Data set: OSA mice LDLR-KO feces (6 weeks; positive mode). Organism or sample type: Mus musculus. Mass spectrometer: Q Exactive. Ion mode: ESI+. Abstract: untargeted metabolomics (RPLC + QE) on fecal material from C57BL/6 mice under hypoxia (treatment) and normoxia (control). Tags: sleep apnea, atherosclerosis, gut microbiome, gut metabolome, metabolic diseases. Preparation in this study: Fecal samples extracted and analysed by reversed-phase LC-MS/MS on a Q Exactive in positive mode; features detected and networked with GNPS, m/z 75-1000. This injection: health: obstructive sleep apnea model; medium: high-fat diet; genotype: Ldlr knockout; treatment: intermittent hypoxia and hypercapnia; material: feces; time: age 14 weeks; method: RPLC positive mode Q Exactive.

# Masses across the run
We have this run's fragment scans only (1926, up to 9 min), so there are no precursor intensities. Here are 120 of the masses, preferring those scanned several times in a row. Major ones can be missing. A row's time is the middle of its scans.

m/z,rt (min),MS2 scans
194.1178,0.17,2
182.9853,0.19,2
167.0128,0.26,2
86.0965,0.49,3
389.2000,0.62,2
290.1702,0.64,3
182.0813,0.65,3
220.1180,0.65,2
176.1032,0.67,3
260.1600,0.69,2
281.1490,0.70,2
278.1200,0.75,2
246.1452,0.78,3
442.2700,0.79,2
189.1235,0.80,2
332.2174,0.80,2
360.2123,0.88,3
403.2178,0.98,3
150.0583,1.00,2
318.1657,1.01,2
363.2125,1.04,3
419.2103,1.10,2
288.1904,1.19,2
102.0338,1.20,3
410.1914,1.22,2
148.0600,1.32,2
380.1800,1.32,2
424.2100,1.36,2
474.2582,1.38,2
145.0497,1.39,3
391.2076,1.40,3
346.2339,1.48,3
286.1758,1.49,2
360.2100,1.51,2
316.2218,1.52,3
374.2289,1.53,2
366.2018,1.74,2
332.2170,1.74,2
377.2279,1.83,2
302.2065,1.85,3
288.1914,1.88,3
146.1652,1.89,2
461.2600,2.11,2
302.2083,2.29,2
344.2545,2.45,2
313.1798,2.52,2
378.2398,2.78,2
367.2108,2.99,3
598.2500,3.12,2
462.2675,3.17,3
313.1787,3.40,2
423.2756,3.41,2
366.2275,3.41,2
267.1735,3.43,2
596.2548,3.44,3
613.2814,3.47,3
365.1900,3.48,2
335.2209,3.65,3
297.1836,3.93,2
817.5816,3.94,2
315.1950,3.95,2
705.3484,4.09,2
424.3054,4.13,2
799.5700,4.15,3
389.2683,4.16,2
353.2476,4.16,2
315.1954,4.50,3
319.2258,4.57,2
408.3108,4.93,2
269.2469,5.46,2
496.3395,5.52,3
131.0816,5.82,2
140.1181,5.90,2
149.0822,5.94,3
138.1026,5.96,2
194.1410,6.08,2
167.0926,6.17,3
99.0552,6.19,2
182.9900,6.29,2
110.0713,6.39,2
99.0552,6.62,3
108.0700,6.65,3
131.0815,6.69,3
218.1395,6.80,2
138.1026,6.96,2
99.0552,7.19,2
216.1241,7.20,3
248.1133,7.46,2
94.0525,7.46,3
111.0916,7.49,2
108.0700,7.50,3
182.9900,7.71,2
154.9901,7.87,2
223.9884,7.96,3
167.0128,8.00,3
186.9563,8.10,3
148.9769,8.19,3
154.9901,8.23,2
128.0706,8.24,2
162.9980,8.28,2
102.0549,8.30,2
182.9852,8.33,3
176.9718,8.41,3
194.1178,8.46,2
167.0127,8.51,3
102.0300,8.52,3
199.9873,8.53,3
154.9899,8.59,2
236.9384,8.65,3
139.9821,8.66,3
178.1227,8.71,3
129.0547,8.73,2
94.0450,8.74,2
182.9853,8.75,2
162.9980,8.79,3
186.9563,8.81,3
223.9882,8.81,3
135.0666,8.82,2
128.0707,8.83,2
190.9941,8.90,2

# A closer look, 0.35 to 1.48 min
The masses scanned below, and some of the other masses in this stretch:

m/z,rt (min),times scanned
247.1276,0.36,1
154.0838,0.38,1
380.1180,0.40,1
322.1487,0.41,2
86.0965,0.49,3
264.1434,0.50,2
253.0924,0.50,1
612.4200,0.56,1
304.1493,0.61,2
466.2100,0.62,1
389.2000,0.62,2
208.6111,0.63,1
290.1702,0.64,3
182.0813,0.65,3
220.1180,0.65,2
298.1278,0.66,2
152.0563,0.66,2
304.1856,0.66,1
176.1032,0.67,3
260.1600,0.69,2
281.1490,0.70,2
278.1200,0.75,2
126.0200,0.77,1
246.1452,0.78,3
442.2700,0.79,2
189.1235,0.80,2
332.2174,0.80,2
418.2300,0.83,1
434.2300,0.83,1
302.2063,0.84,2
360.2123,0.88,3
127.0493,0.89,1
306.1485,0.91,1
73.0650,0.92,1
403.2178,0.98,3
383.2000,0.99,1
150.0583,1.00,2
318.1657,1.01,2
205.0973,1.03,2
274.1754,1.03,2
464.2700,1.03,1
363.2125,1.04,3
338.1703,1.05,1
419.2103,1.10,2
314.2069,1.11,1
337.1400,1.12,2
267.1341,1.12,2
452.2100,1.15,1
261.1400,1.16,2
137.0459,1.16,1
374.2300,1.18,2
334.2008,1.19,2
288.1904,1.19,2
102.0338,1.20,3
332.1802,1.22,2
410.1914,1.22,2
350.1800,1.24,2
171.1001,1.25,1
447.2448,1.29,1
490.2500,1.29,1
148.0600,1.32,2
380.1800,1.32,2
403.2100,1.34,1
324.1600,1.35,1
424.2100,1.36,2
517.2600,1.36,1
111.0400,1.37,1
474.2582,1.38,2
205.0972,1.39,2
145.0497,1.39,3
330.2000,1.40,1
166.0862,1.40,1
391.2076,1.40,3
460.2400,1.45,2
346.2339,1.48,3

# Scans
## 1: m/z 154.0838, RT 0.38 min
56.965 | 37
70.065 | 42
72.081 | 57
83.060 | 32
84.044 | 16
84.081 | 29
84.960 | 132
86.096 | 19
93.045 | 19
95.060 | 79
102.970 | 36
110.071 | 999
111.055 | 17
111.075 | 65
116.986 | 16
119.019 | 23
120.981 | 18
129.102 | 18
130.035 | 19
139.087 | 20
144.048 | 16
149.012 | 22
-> Best ion formula, uncertain: C6H13NNaO2+. This ion alone may not settle the call. (p = 0.87).
Annotated peaks:
  72.081 C4H10N+ (loss of C2H3NaO2)
  70.065 C4H8N+ (loss of C2H5NaO2)

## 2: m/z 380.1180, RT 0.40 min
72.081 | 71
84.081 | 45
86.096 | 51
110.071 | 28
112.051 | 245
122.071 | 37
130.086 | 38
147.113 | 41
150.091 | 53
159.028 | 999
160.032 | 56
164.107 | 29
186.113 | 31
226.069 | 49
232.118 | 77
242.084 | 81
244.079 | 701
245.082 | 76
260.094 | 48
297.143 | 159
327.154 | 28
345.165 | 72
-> By mass alone: 86.096 C5H12N+, 72.081 C4H10N+. Formula: undetermined. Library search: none.

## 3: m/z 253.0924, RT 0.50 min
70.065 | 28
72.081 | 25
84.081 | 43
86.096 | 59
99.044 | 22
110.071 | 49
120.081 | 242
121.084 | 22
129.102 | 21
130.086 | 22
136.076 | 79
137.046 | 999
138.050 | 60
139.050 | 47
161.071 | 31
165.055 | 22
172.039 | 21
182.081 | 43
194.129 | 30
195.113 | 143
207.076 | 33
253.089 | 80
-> [M+H]+ of C10H12N4O4; probably Deoxyinosine, O=c1[nH]cnc2c1ncn2C1CC(O)C(CO)O1 or a near isomer. (p = 0.73).
Possible structures for C10H12N4O4 [M+H]+ (probability):
  0.37 Deoxyinosine, O=c1[nH]cnc2c1ncn2C1CC(O)C(CO)O1
  0.63 not listed
Annotated peaks:
  182.081 C9H12NO3+ (loss of CHN3O)
  137.046 C5H5N4O+
  136.076 C8H10NO+
  120.081 C8H10N+
  110.071 C5H8N3+
  84.081 C5H10N+

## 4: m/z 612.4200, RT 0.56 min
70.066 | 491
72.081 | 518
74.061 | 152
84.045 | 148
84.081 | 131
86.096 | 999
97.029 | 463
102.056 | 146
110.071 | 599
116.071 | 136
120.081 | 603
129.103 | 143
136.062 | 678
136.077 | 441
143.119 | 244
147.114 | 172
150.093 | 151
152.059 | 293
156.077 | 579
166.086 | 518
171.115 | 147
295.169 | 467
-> By mass alone: 143.119 C7H15N2O+, 129.103 C6H13N2O+, 120.081 C8H10N+, 116.071 C5H10NO2+, 102.056 C4H8NO2+, 97.029 C5H5O2+, 86.096 C5H12N+, 84.081 C5H10N+, 84.045 C4H6NO+, 74.061 C3H8NO+, 72.081 C4H10N+, 70.066 C4H8N+. Formula: undetermined. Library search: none.

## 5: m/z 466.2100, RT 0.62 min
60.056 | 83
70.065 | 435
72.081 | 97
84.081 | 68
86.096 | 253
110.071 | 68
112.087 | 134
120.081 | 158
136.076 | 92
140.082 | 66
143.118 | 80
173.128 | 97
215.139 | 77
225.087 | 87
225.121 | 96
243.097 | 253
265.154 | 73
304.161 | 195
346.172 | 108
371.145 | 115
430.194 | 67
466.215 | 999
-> Best ion formula, uncertain: C17H32N5O10+. A better scan would help confirm this. (p = 0.73).
Possible structures for C17H31N5O10 [M+H]+ (probability):
  0.06 N=C(N)NCCCC(NCC(=O)C(O)C(O)C(O)CO)C(=O)NC(CCC(=O)O)C(=O)O (in silico)
  0.05 NC(N)=NCCCC(NCC1(O)OCC(O)C(O)C1O)C(=O)NC(CCC(=O)O)C(=O)O (in silico)
  0.89 not listed
Annotated peaks:
  466.215 C17H32N5O10+ precursor
  430.194 C17H28N5O8+ (loss of 2 H2O)
  371.145 C16H23N2O8+
  304.161 C11H22N5O5+
  265.154 C14H21N2O3+
  243.097 C10H15N2O5+
  225.087 C10H13N2O4+
  215.139 C10H19N2O3+
  173.128 C8H17N2O2+
  143.118 C7H15N2O+
  140.082 C6H10N3O+
  136.076 C8H10NO+
  120.081 C8H10N+
  112.087 C5H10N3+
  110.071 C5H8N3+
  86.096 C5H12N+
  84.081 C5H10N+
  72.081 C4H10N+
  70.065 C4H8N+

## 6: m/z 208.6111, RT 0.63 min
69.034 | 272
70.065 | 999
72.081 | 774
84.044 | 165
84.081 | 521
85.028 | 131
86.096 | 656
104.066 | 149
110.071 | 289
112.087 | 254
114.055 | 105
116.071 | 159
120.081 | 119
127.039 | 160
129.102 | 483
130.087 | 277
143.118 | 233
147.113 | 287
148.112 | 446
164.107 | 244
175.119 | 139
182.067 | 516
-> Formula: undetermined. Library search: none.

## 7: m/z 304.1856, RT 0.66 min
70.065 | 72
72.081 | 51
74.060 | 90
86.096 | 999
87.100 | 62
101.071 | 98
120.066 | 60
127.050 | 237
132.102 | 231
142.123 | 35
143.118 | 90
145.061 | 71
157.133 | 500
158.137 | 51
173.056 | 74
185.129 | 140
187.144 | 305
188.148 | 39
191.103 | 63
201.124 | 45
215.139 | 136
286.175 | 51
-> Ion C13H26N3O5+, likely [M+H]+ of C13H25N3O5; structure open. (p = 0.97). Likely class: Polypeptides.
Possible structures for C13H25N3O5 [M+H]+ (probability):
  0.23 Ile-Ala-Thr, CCC(C)C(N)C(=O)NC(C)C(=O)NC(C(=O)O)C(C)O
  0.04 Ile-Thr-Ala, CCC(C)C(N)C(=O)NC(C(=O)NC(C)C(=O)O)C(C)O
  0.73 not listed
Annotated peaks:
  286.175 C13H24N3O4+ (loss of H2O)
  215.139 C10H19N2O3+ (loss of C3H7NO2)
  201.124 C9H17N2O3+
  191.103 C7H15N2O4+
  187.144 C9H19N2O2+
  185.129 C9H17N2O2+
  173.056 C6H9N2O4+
  157.133 C8H17N2O+
  145.061 C5H9N2O3+
  143.118 C7H15N2O+
  132.102 C6H14NO2+
  127.050 C5H7N2O2+
  120.066 C4H10NO3+
  101.071 C4H9N2O+
  86.096 C5H12N+
  74.060 C3H8NO+
  72.081 C4H10N+
  70.065 C4H8N+

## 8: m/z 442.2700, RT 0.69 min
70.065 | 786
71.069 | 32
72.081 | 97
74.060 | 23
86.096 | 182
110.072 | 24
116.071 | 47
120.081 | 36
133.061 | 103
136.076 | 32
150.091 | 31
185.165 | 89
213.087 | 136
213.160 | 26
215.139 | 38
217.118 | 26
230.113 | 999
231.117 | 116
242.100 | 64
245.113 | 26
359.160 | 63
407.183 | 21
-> By mass alone: 86.096 C5H12N+, 72.081 C4H10N+, 70.065 C4H8N+. Candidate ion formulas, none certain: C25H36N3O4+ 0.23. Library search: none.

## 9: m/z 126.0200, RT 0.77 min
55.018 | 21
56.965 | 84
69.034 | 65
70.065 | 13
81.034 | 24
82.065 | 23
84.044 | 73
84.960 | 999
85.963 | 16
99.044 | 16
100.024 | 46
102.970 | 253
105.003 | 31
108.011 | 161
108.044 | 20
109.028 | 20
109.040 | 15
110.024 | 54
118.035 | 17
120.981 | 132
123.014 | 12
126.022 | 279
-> Ion C2H8NO3S+, likely [M+H]+ of C2H7NO3S; structure open. Much of the strong signal is not assigned to this ion.

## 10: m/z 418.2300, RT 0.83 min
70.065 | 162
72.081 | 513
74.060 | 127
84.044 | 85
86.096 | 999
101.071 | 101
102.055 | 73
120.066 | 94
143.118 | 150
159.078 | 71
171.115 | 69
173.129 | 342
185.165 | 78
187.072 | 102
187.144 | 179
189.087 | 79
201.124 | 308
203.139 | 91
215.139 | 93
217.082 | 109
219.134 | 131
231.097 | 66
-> Ion C17H32N5O7+, likely [M+H]+ of C17H31N5O7; structure open. (p = 0.92). Likely class: Polypeptides. A better scan would help confirm this.
Possible structures for C17H31N5O7 [M+H]+ (probability):
  0.09 CC(C)CC(NC(=O)C(N)C(C)O)C(=O)NC(CC(N)=O)C(=O)NC(C)C(=O)O (in silico)
  0.03 CCC(C)C(NC(=O)C(N)C(C)O)C(=O)NC(CC(N)=O)C(=O)NC(C)C(=O)O (in silico)
  0.88 not listed
Annotated peaks:
  231.097 C9H15N2O5+
  219.134 C9H19N2O4+
  217.082 C8H13N2O5+
  215.139 C10H19N2O3+
  203.139 C9H19N2O3+
  201.124 C9H17N2O3+
  189.087 C7H13N2O4+
  187.144 C9H19N2O2+
  187.072 C7H11N2O4+
  185.165 C10H21N2O+
  173.129 C8H17N2O2+
  143.118 C7H15N2O+
  120.066 C4H10NO3+
  102.055 C4H8NO2+
  101.071 C4H9N2O+
  86.096 C5H12N+
  84.044 C4H6NO+
  74.060 C3H8NO+
  72.081 C4H10N+
  70.065 C4H8N+

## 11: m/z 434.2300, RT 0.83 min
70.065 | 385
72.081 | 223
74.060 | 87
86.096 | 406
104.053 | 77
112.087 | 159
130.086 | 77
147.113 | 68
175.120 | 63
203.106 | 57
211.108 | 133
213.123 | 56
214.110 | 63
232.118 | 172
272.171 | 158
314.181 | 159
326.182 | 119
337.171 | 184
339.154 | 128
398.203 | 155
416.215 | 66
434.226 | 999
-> By mass alone: 86.096 C5H12N+, 74.060 C3H8NO+, 72.081 C4H10N+, 70.065 C4H8N+. Formula: undetermined. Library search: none.

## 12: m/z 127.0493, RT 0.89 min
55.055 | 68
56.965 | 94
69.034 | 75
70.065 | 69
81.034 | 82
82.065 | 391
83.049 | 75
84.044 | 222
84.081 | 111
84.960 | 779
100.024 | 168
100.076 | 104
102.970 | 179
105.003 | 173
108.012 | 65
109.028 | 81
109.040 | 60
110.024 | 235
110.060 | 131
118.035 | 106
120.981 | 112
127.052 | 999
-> Neutral losses: NH3 to 110.024, HNCO to 84.044. By mass alone: 110.024 C5H4NO2+, 84.044 C4H6NO+, 55.055 C4H7+. Formula: undetermined. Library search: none.

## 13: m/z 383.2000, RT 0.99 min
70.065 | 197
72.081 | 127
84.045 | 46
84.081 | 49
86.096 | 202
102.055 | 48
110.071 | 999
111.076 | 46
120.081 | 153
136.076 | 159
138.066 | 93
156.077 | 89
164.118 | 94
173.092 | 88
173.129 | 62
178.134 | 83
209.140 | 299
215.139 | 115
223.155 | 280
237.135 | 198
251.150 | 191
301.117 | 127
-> Best ion formula, uncertain: C16H27N6O5+. (p = 0.72).
Annotated peaks:
  251.150 C12H19N4O2+
  237.135 C11H17N4O2+
  215.139 C10H19N2O3+
  178.134 C10H16N3+
  173.129 C8H17N2O2+
  173.092 C7H13N2O3+
  164.118 C9H14N3+
  156.077 C6H10N3O2+
  138.066 C6H8N3O+
  136.076 C8H10NO+
  120.081 C8H10N+
  110.071 C5H8N3+
  102.055 C4H8NO2+
  86.096 C5H12N+
  84.081 C5H10N+
  84.045 C4H6NO+
  72.081 C4H10N+
  70.065 C4H8N+

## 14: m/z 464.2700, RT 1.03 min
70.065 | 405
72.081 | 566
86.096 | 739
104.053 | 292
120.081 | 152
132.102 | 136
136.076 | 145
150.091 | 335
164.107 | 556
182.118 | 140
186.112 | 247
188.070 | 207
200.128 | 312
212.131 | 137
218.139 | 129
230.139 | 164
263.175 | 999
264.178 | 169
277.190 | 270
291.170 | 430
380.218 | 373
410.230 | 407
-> By mass alone: 120.081 C8H10N+, 86.096 C5H12N+, 72.081 C4H10N+, 70.065 C4H8N+. Formula: undetermined. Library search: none.

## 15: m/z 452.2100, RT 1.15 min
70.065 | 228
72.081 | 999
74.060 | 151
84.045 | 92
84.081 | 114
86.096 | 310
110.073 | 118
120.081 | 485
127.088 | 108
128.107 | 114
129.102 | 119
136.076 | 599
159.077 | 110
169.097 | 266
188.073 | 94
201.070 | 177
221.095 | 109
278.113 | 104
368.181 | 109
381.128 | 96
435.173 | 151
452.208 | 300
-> Best ion formula, uncertain: C23H34NO6S+. The call may need more than this one scan. (p = 0.64).
Annotated peaks:
  452.208 C23H34NO6S+ precursor
  221.095 C16H13O+
  201.070 C16H9+
  188.073 C8H14NO2S+
  136.076 C8H10NO+
  128.107 C7H14NO+
  120.081 C8H10N+
  86.096 C5H12N+
  84.081 C5H10N+
  84.045 C4H6NO+
  74.060 C3H8NO+
  72.081 C4H10N+
  70.065 C4H8N+

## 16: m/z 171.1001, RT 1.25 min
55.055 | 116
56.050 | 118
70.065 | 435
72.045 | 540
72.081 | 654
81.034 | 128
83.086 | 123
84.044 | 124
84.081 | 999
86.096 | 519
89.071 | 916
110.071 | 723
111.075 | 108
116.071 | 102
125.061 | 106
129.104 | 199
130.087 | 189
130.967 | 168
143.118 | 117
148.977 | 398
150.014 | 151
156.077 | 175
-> By mass alone: 116.071 C5H10NO2+, 83.086 C6H11+, 55.055 C4H7+. Formula: undetermined. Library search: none.

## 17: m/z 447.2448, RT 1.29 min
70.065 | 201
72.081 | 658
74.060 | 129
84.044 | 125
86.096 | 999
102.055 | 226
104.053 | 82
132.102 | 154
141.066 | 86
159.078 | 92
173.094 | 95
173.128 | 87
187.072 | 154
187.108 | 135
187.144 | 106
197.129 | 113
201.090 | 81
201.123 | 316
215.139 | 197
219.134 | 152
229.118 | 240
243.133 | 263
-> Ion C19H35N4O8+, likely [M+H]+ of C19H34N4O8; structure open. (p = 0.82).
Annotated peaks:
  243.133 C11H19N2O4+
  229.118 C10H17N2O4+
  219.134 C9H19N2O4+
  215.139 C10H19N2O3+
  201.123 C9H17N2O3+
  197.129 C10H17N2O2+
  187.144 C9H19N2O2+
  187.108 C8H15N2O3+
  187.072 C7H11N2O4+
  173.128 C8H17N2O2+
  141.066 C6H9N2O2+
  132.102 C6H14NO2+
  102.055 C4H8NO2+
  86.096 C5H12N+
  84.044 C4H6NO+
  74.060 C3H8NO+
  72.081 C4H10N+
  70.065 C4H8N+

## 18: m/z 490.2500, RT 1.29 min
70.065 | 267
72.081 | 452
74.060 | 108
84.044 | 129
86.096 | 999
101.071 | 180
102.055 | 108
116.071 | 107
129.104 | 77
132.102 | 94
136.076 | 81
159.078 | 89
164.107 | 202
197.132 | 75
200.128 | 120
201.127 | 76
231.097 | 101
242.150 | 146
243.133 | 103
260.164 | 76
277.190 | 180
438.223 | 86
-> Best ion formula, uncertain: C20H36N5O9+. (p = 0.61).
Annotated peaks:
  438.223 C16H32N5O9+ (loss of C4H4)
  277.190 C16H25N2O2+
  260.164 C16H22NO2+
  243.133 C11H19N2O4+
  242.150 C11H20N3O3+
  231.097 C9H15N2O5+
  201.127 C14H17O+
  200.128 C10H18NO3+
  197.132 C15H17+
  164.107 C10H14NO+
  136.076 C8H10NO+
  132.102 C6H14NO2+
  116.071 C5H10NO2+
  102.055 C4H8NO2+
  101.071 C4H9N2O+
  86.096 C5H12N+
  84.044 C4H6NO+
  74.060 C3H8NO+
  72.081 C4H10N+
  70.065 C4H8N+

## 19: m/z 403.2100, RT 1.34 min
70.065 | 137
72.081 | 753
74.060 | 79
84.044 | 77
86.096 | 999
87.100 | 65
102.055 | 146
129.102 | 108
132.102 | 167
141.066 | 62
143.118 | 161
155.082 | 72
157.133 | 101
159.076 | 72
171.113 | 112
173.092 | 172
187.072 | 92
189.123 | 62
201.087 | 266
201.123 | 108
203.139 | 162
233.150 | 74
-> By mass alone: 102.055 C4H8NO2+, 86.096 C5H12N+, 84.044 C4H6NO+, 74.060 C3H8NO+, 72.081 C4H10N+, 70.065 C4H8N+. Formula: undetermined. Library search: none.

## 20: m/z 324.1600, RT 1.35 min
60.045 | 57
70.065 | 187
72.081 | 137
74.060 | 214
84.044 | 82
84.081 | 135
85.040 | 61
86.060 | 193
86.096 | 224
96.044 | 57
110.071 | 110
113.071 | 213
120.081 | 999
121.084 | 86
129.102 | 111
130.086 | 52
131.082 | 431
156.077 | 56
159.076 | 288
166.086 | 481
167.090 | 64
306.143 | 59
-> Best ion formula, uncertain: C12H26N3O5S+. This ion alone may not settle the call. (p = 0.57).
Annotated peaks:
  166.086 C9H12NO2+
  159.076 C6H11N2O3+
  156.077 C6H10N3O2+
  131.082 C5H11N2O2+
  130.086 C6H12NO2+
  129.102 C6H13N2O+
  120.081 C8H10N+
  113.071 C5H9N2O+
  110.071 C5H8N3+
  96.044 C5H6NO+
  86.096 C5H12N+
  86.060 C4H8NO+
  85.040 C3H5N2O+
  84.081 C5H10N+
  84.044 C4H6NO+
  74.060 C3H8NO+
  72.081 C4H10N+
  70.065 C4H8N+
  60.045 C2H6NO+

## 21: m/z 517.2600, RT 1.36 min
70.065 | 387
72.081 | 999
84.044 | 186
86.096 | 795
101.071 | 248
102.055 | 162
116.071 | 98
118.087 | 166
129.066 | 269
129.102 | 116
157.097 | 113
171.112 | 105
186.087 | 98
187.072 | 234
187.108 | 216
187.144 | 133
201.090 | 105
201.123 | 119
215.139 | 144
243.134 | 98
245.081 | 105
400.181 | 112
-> Best ion formula, uncertain: C21H37N6O9+. The call may need more than this one scan. (p = 0.62).
Annotated peaks:
  400.181 C16H26N5O7+
  215.139 C10H19N2O3+
  201.123 C9H17N2O3+
  201.090 C13H13O2+
  187.144 C9H19N2O2+
  187.108 C8H15N2O3+
  186.087 C7H12N3O3+
  171.112 C8H15N2O2+
  157.097 C7H13N2O2+
  129.102 C6H13N2O+
  129.066 C5H9N2O2+
  118.087 C5H12NO2+
  116.071 C5H10NO2+
  102.055 C4H8NO2+
  101.071 C4H9N2O+
  86.096 C5H12N+
  84.044 C4H6NO+
  72.081 C4H10N+
  70.065 C4H8N+

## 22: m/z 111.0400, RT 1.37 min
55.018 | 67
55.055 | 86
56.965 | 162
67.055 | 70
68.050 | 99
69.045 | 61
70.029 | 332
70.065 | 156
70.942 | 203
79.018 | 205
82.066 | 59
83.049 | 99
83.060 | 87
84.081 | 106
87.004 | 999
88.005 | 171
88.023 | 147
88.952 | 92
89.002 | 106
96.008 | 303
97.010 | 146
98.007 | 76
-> Formula: undetermined. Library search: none.

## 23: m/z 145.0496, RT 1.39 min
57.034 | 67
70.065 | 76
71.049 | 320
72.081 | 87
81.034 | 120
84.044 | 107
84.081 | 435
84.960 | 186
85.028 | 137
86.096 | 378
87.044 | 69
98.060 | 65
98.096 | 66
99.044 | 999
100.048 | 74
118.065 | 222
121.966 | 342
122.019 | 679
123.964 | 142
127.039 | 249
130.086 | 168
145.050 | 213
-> Neutral losses: H2O to 127.039, CH2O2 to 99.044, C2H4O2 to 85.028, C2H2O3 to 71.049. By mass alone: 87.044 C4H7O2+, 85.028 C4H5O2+, 84.044 C4H6NO+, 57.034 C3H5O+. Formula: undetermined. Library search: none.

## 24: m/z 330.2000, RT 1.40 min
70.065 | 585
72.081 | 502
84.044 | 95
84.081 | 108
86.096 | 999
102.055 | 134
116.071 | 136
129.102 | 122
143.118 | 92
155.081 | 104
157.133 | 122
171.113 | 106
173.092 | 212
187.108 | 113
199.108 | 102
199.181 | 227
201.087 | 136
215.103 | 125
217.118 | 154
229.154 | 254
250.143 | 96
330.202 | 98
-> Ion C15H28N3O5+, likely [M+H]+ of C15H27N3O5; structure open. (p = 0.84).
Annotated peaks:
  330.202 C15H28N3O5+ precursor
  250.143 C14H20NO3+
  229.154 C11H21N2O3+
  217.118 C9H17N2O4+
  215.103 C9H15N2O4+
  201.087 C8H13N2O4+
  199.181 C11H23N2O+
  199.108 C9H15N2O3+
  187.108 C8H15N2O3+
  173.092 C7H13N2O3+
  171.113 C8H15N2O2+
  157.133 C8H17N2O+
  155.081 C7H11N2O2+
  143.118 C7H15N2O+
  129.102 C6H13N2O+
  116.071 C5H10NO2+
  102.055 C4H8NO2+
  86.096 C5H12N+
  84.081 C5H10N+
  84.044 C4H6NO+
  72.081 C4H10N+
  70.065 C4H8N+

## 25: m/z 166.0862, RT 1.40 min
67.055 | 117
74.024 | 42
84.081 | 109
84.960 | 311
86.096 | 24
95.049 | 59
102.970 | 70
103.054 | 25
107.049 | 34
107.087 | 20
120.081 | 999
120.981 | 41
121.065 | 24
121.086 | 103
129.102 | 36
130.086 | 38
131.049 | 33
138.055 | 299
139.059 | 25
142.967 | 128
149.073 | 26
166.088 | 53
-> [M+H]+ of C9H11NO2, probably Phenylalanine, NC(Cc1ccccc1)C(=O)O. (p = 0.71).
Possible structures for C9H11NO2 [M+H]+ (probability):
  0.71 Phenylalanine, NC(Cc1ccccc1)C(=O)O
  0.04 2-amino-2-cyclohepta-2,4,6-trien-1-ylacetic acid, NC(C(=O)O)C1C=CC=CC=C1
  0.25 not listed
Annotated peaks:
  166.088 C9H12NO2+ precursor
  138.055 C7H8NO2+ (loss of C2H4)
  120.081 C8H10N+ phenylalanine immonium
  95.049 C6H7O+ (loss of C3H5NO)
  84.081 C5H10N+ (loss of C4H2O2)
  74.024 C2H4NO2+ (loss of C7H8)
  67.055 C5H7+ (loss of C4H5NO2)

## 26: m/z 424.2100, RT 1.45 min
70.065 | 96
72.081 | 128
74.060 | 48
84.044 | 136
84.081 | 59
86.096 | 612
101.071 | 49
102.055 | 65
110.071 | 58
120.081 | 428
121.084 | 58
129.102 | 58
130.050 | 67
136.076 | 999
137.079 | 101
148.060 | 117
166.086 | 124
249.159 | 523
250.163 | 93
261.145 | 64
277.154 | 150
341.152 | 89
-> Tentatively Tyr-Leu-Glu, CC(C)CC(NC(=O)C(N)Cc1ccc(O)cc1)C(=O)NC(CCC(=O)O)C(=O)O or a related isomer (C20H29N3O7, [M+H]+). (p = 0.52). Likely class: Polypeptides.
Possible structures for C20H29N3O7 [M+H]+ (probability):
  0.10 Tyr-Leu-Glu, CC(C)CC(NC(=O)C(N)Cc1ccc(O)cc1)C(=O)NC(CCC(=O)O)C(=O)O
  0.04 Leu-Tyr-Glu, CC(C)CC(N)C(=O)NC(Cc1ccc(O)cc1)C(=O)NC(CCC(=O)O)C(=O)O
  0.04 Tyr-Ile-Glu, CCC(C)C(NC(=O)C(N)Cc1ccc(O)cc1)C(=O)NC(CCC(=O)O)C(=O)O
  0.82 not listed
Annotated peaks:
  277.154 C15H21N2O3+
  261.145 C11H21N2O5+
  249.159 C14H21N2O2+
  166.086 C9H12NO2+
  148.060 C5H10NO4+
  136.076 C8H10NO+
  130.050 C5H8NO3+
  129.102 C6H13N2O+
  120.081 C8H10N+
  110.071 C5H8N3+
  102.055 C4H8NO2+
  101.071 C4H9N2O+
  86.096 C5H12N+
  84.081 C5H10N+
  84.044 C4H6NO+
  74.060 C3H8NO+
  72.081 C4H10N+
  70.065 C4H8N+

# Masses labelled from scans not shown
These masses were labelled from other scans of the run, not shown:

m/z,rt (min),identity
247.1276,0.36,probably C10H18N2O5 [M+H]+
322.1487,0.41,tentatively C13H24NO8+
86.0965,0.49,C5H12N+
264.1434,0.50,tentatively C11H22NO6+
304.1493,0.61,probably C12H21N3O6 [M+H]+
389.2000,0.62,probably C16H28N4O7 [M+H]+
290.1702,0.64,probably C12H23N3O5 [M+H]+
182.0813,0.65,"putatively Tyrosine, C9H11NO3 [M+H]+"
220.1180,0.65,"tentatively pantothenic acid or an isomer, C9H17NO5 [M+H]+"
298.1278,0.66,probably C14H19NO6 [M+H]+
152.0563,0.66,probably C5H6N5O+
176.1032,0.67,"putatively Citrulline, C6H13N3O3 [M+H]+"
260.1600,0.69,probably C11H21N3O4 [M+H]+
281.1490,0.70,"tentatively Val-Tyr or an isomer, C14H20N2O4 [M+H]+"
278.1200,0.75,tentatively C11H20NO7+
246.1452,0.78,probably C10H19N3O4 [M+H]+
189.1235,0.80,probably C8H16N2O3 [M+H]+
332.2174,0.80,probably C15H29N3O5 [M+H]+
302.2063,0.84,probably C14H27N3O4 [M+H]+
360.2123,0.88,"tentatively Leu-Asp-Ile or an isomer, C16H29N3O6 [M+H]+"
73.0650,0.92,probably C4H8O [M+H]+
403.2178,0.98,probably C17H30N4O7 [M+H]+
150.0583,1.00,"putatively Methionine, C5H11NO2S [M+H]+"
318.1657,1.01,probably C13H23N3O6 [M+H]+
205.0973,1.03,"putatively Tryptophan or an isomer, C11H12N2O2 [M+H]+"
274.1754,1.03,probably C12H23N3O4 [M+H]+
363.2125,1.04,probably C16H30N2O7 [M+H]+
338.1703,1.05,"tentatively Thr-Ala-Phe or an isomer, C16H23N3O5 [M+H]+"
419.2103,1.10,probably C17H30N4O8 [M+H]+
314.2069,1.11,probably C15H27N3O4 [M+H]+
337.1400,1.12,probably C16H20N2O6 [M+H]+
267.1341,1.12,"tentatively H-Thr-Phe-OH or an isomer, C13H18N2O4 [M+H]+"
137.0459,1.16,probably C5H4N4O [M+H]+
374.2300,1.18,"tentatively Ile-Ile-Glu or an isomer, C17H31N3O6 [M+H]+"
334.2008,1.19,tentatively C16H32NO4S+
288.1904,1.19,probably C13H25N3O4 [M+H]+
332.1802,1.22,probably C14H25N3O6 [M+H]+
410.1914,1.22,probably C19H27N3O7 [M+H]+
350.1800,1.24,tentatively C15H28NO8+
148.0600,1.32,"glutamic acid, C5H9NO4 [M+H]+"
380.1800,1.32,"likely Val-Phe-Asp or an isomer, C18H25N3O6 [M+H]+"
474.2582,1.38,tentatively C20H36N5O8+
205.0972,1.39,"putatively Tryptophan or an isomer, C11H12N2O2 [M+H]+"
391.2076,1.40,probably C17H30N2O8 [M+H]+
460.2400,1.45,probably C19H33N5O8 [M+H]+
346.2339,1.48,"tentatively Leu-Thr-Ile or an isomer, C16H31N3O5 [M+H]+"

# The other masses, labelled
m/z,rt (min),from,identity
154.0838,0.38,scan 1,tentatively C6H13NNaO2+
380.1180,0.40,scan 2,not assigned
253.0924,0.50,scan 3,"likely Deoxyinosine or an isomer, C10H12N4O4 [M+H]+"
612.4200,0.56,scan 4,not assigned
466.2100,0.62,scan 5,tentatively C17H32N5O10+
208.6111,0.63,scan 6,not assigned
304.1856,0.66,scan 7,probably C13H25N3O5 [M+H]+
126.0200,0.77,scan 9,probably C2H7NO3S [M+H]+ (the spectrum may be mixed)
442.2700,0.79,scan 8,not assigned
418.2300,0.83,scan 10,probably C17H31N5O7 [M+H]+
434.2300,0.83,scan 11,not assigned
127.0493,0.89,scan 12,not assigned
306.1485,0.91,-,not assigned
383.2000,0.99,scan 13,tentatively C16H27N6O5+
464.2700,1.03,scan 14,not assigned
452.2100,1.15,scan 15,tentatively C23H34NO6S+
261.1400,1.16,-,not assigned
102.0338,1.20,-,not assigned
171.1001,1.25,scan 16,not assigned
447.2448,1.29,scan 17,probably C19H34N4O8 [M+H]+
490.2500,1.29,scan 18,tentatively C20H36N5O9+
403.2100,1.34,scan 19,not assigned
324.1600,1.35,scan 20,tentatively C12H26N3O5S+
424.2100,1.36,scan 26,"tentatively Tyr-Leu-Glu or an isomer, C20H29N3O7 [M+H]+"
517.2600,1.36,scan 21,tentatively C21H37N6O9+
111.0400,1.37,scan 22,not assigned
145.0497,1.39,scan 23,not assigned
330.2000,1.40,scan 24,probably C15H27N3O5 [M+H]+
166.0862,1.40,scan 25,"likely Phenylalanine, C9H11NO2 [M+H]+"